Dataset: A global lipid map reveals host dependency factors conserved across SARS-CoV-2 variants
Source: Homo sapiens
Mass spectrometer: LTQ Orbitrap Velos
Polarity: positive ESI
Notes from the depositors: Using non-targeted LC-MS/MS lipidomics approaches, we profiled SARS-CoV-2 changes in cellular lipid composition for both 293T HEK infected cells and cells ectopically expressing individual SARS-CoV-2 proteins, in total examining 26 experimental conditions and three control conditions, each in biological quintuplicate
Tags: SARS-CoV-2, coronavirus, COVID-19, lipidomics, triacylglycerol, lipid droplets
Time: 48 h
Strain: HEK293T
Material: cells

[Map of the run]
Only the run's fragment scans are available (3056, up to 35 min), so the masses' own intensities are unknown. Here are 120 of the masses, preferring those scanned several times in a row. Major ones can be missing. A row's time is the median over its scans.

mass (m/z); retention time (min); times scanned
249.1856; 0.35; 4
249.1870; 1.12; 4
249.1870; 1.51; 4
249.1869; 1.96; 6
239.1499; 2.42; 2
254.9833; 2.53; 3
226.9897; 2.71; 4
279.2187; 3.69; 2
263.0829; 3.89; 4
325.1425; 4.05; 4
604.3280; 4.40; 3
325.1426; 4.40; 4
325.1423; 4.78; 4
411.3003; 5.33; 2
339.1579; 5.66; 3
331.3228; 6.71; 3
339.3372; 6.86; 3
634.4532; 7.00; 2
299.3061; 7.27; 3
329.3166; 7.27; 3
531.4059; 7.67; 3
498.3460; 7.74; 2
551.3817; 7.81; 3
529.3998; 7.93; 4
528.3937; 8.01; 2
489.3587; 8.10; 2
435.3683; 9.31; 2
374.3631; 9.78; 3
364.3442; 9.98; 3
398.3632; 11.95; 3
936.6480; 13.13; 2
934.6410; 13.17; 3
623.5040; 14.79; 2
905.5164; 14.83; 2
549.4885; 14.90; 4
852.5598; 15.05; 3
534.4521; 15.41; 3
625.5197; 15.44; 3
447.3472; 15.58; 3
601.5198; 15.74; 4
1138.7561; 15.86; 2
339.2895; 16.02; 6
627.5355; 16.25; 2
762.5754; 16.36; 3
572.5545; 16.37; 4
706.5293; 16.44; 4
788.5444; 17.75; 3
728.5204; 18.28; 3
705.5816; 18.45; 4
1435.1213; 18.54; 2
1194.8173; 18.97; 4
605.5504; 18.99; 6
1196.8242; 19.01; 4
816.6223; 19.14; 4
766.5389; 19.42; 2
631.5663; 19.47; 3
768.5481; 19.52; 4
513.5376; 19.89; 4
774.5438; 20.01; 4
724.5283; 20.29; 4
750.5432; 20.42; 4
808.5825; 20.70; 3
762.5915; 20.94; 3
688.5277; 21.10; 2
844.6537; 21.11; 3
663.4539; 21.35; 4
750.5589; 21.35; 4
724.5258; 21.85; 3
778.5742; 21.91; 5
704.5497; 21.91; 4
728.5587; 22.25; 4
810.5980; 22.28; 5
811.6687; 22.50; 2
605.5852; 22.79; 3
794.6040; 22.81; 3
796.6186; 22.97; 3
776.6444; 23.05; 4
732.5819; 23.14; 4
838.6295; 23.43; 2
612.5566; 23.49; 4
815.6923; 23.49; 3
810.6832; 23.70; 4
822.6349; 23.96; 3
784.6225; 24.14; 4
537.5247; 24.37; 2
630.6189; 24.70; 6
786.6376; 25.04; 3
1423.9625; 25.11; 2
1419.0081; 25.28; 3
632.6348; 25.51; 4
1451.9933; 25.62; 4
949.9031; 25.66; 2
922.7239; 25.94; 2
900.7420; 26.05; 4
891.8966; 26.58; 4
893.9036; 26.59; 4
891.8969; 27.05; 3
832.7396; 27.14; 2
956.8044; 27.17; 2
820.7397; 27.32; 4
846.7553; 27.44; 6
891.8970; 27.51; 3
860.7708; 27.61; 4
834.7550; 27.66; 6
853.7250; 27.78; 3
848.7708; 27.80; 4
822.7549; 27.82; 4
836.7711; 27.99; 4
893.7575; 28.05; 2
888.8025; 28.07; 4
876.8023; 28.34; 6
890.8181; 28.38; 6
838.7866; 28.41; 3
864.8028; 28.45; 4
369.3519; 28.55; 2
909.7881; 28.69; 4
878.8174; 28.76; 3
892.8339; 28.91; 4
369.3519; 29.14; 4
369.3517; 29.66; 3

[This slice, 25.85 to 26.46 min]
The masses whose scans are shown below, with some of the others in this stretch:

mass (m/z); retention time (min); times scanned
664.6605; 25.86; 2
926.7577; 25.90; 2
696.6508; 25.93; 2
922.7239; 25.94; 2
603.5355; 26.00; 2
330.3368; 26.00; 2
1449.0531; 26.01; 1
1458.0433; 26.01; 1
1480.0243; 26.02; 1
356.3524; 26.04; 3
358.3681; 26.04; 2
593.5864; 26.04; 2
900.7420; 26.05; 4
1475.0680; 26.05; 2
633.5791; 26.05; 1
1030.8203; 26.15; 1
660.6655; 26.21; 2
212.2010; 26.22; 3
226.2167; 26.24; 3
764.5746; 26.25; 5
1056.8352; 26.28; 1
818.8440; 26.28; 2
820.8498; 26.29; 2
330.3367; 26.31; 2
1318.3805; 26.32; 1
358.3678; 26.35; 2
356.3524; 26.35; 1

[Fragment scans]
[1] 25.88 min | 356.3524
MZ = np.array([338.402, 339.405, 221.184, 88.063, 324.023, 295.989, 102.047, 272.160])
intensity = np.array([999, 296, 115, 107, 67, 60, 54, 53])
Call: Best ion formula, uncertain: C22H46NO2+. Much of the strong signal is not assigned to this ion.

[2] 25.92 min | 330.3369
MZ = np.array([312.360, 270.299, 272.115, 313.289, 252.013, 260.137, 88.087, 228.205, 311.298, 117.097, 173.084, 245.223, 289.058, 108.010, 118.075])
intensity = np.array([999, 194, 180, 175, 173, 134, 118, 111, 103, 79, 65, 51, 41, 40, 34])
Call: Best ion formula, uncertain: C20H44NO2+. Much of the strong signal is not assigned to this ion.

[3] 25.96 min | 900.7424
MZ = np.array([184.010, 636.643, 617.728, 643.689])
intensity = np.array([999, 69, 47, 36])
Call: Best ion formula, uncertain: C52H103NO8P+. This scan alone may not settle the call.

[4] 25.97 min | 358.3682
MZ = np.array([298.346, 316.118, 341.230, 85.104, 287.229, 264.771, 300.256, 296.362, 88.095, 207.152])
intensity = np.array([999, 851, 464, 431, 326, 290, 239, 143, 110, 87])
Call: Composition C22H48NO2+; not identified further. Much of the strong signal is not assigned to this ion.

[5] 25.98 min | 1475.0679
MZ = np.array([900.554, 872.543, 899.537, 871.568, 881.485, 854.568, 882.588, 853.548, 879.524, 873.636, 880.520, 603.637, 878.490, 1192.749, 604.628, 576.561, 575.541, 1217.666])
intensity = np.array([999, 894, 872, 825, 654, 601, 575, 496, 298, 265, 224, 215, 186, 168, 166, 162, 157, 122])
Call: Best ion formula, uncertain: C81H154NO17P2+. This scan alone may not settle the call. Much of the strong signal is not assigned to this ion.

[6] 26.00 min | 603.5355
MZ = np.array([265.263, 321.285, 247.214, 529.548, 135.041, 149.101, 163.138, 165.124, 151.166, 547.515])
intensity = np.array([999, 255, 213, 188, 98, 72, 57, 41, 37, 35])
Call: Composition C39H71O4+; not identified further. This scan alone may not settle the call. Much of the strong signal is not assigned to this ion.

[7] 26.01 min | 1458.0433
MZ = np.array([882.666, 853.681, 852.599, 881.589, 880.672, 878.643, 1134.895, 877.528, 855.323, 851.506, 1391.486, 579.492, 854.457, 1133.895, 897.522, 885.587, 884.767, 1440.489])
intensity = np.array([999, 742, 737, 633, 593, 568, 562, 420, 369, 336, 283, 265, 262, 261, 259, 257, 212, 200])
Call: Best ion formula, uncertain: C81H151O17P2+. Another ion of the same compound would help confirm this. Much of the strong signal is not assigned to this ion.

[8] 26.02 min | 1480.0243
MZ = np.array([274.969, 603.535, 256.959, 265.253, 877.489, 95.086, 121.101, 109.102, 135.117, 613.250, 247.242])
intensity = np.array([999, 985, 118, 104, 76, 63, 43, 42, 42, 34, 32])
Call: C81H150NaO17P2+; most likely C81H150O17P2 as [M+Na]+. No structure assigned. Confidence 0.74. Likely class: Glycerophospholipids.
Peak assignments: 95.086 C7H11+; 109.102 C8H13+; 121.101 C9H13+; 135.117 C10H15+; 256.959 C3H8NaO8P2+; 265.253 C18H33O+; 274.969 C3H10NaO9P2+

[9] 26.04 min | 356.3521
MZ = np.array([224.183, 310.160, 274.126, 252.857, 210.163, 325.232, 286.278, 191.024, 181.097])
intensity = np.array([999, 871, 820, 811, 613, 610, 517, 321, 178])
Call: Best ion formula, uncertain: C22H46NO2+. Much of the strong signal is not assigned to this ion.

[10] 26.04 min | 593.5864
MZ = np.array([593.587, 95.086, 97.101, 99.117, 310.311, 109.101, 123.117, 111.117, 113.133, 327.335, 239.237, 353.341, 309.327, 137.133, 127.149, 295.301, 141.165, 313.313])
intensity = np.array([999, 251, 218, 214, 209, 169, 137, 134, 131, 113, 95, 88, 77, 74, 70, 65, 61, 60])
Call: Best ion formula, uncertain: C39H77O3+. Another ion of the same compound would help confirm this. Confidence 0.58.
Peak assignments: 95.086 C7H11+; 97.101 C7H13+; 99.117 C7H15+; 109.101 C8H13+; 111.117 C8H15+; 113.133 C8H17+; 123.117 C9H15+; 127.149 C9H19+; 137.133 C10H17+; 141.165 C10H21+; 239.237 C16H31O+; 353.341 C23H45O2+; 593.587 C39H77O3+ precursor

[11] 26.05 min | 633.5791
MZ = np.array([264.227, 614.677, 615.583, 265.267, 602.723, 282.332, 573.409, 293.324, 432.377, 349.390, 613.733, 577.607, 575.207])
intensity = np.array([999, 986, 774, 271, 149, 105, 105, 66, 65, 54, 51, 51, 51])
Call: Best ion formula, uncertain: C39H78NaO4+. Another ion of the same compound would help confirm this.

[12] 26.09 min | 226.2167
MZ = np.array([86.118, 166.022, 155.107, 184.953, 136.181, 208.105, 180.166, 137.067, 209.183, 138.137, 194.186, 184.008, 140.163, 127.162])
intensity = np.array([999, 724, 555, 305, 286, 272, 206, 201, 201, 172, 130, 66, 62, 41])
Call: Best ion formula, uncertain: C14H28NO+. This scan alone may not settle the call. Much of the strong signal is not assigned to this ion.

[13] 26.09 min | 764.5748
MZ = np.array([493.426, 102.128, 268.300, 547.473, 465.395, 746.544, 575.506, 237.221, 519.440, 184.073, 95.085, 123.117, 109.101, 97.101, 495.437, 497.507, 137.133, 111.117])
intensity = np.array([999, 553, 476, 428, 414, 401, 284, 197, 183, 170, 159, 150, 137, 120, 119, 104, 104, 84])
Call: Small ions: 137.133 C10H17+, 123.117 C9H15+, 111.117 C8H15+, 109.101 C8H13+, 102.128 C6H16N+, 97.101 C7H13+, 95.085 C7H11+.

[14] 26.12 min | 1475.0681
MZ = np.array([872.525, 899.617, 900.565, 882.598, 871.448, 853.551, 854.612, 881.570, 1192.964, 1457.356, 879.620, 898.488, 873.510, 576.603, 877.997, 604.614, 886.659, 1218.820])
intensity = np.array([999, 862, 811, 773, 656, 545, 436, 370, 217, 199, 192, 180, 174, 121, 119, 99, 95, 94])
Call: Elutes with scan 8, and the two masses fit one molecule, C81H150O17P2, as [M+Na]+ there and [M+NH4]+ here. The ion is then C81H154NO17P2+.

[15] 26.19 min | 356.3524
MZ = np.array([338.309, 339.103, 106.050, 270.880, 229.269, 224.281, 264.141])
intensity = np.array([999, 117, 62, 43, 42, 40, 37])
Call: Best ion formula, uncertain: C22H46NO2+. Much of the strong signal is not assigned to this ion.

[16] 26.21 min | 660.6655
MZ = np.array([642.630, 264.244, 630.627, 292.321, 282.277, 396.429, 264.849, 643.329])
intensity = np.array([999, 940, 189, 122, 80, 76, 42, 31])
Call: Best ion formula, uncertain: C44H86NO2+. This scan alone may not settle the call.

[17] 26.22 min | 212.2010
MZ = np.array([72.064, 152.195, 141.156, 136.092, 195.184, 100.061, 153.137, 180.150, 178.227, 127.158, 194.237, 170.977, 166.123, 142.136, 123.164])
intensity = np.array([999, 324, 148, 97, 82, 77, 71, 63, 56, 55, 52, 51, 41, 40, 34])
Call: Best ion formula, uncertain: C13H26NO+. Much of the strong signal is not assigned to this ion.

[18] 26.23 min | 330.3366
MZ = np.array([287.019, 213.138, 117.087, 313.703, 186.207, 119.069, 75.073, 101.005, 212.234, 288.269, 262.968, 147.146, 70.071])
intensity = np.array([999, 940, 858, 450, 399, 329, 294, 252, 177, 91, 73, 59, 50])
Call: Best ion formula, uncertain: C20H44NO2+. Much of the strong signal is not assigned to this ion.

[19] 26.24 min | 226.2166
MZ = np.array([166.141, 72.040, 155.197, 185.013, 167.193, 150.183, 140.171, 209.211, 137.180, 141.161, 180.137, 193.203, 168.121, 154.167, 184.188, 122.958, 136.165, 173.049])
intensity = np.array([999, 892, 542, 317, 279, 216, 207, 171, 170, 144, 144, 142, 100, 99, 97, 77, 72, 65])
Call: Best ion formula, uncertain: C14H28NO+. This scan alone may not settle the call. Much of the strong signal is not assigned to this ion.

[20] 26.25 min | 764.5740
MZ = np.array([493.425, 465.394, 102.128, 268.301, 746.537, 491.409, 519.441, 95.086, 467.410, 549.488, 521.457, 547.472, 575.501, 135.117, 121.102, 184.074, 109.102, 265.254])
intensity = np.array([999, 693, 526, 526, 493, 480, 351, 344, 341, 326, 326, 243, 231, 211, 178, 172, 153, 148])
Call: Small ions: 135.117 C10H15+, 121.102 C9H13+, 109.102 C8H13+, 102.128 C6H16N+, 95.086 C7H11+.

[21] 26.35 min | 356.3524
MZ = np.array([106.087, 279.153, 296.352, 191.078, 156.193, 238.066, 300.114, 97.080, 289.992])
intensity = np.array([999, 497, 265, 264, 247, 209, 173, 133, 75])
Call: Best ion formula, uncertain: C22H46NO2+. Much of the strong signal is not assigned to this ion.

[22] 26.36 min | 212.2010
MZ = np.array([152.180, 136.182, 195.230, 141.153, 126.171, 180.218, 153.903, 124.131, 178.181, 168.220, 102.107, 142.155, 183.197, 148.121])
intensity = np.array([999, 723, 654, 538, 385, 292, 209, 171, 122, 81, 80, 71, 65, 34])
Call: Best ion formula, uncertain: C13H26NO+. Much of the strong signal is not assigned to this ion.

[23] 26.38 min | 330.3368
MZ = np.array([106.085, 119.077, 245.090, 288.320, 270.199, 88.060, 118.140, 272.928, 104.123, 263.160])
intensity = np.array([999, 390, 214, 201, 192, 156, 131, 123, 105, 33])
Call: C20H44NO2+; most likely C20H40O2 as [M+NH4]+. No structure assigned. Much of the strong signal is not assigned to this ion.

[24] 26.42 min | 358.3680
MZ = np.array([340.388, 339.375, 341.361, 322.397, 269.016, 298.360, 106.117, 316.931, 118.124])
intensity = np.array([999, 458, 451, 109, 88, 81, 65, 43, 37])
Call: Best ion formula, uncertain: C22H48NO2+. Much of the strong signal is not assigned to this ion.

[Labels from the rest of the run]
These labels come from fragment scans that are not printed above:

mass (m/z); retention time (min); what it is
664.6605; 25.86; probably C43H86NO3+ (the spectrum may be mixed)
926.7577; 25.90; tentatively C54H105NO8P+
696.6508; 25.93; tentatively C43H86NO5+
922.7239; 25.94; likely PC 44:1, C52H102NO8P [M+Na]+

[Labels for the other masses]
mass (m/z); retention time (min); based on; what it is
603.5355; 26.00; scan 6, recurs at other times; probably C39H71O4+ (the spectrum may be mixed) (perhaps background, or a peak's tail)
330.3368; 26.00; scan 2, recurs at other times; tentatively C20H44NO2+ (the spectrum may be mixed) (perhaps background, or a peak's tail)
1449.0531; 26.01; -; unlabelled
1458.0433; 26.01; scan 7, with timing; probably [M+H]+ of the molecule that gives 1480.0243 (C81H150O17P2)
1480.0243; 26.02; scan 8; probably C81H150O17P2 [M+Na]+
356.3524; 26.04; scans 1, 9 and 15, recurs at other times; tentatively C22H46NO2+ (the spectrum may be mixed) (perhaps background, or a peak's tail)
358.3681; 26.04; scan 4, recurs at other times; probably C22H48NO2+ (the spectrum may be mixed) (perhaps background, or a peak's tail)
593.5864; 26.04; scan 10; tentatively C39H77O3+
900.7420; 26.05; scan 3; tentatively C52H103NO8P+
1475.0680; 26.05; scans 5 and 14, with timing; probably [M+NH4]+ of the molecule that gives 1480.0243 (C81H150O17P2)
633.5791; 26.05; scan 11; tentatively C39H78NaO4+
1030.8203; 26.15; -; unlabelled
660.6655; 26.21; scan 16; tentatively C44H86NO2+
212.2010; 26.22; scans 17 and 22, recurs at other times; tentatively C13H26NO+ (the spectrum may be mixed) (perhaps background, or a peak's tail)
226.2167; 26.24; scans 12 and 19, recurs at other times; tentatively C14H28NO+ (the spectrum may be mixed) (perhaps background, or a peak's tail)
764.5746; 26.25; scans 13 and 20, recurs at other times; unlabelled (perhaps background, or a peak's tail)
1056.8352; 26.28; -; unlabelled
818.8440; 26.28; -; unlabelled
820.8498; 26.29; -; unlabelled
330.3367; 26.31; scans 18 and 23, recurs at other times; probably C20H40O2 [M+NH4]+ (the spectrum may be mixed) (perhaps background, or a peak's tail)
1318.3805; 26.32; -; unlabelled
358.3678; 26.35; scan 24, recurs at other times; tentatively C22H48NO2+ (the spectrum may be mixed) (perhaps background, or a peak's tail)
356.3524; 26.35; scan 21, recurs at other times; tentatively C22H46NO2+ (the spectrum may be mixed) (perhaps background, or a peak's tail)

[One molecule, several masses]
- At 26.02 min, 3 masses probably come from one molecule, C81H150O17P2: 1480.0243 [M+Na]+, 1458.0433 [M+H]+ and 1475.0680 [M+NH4]+.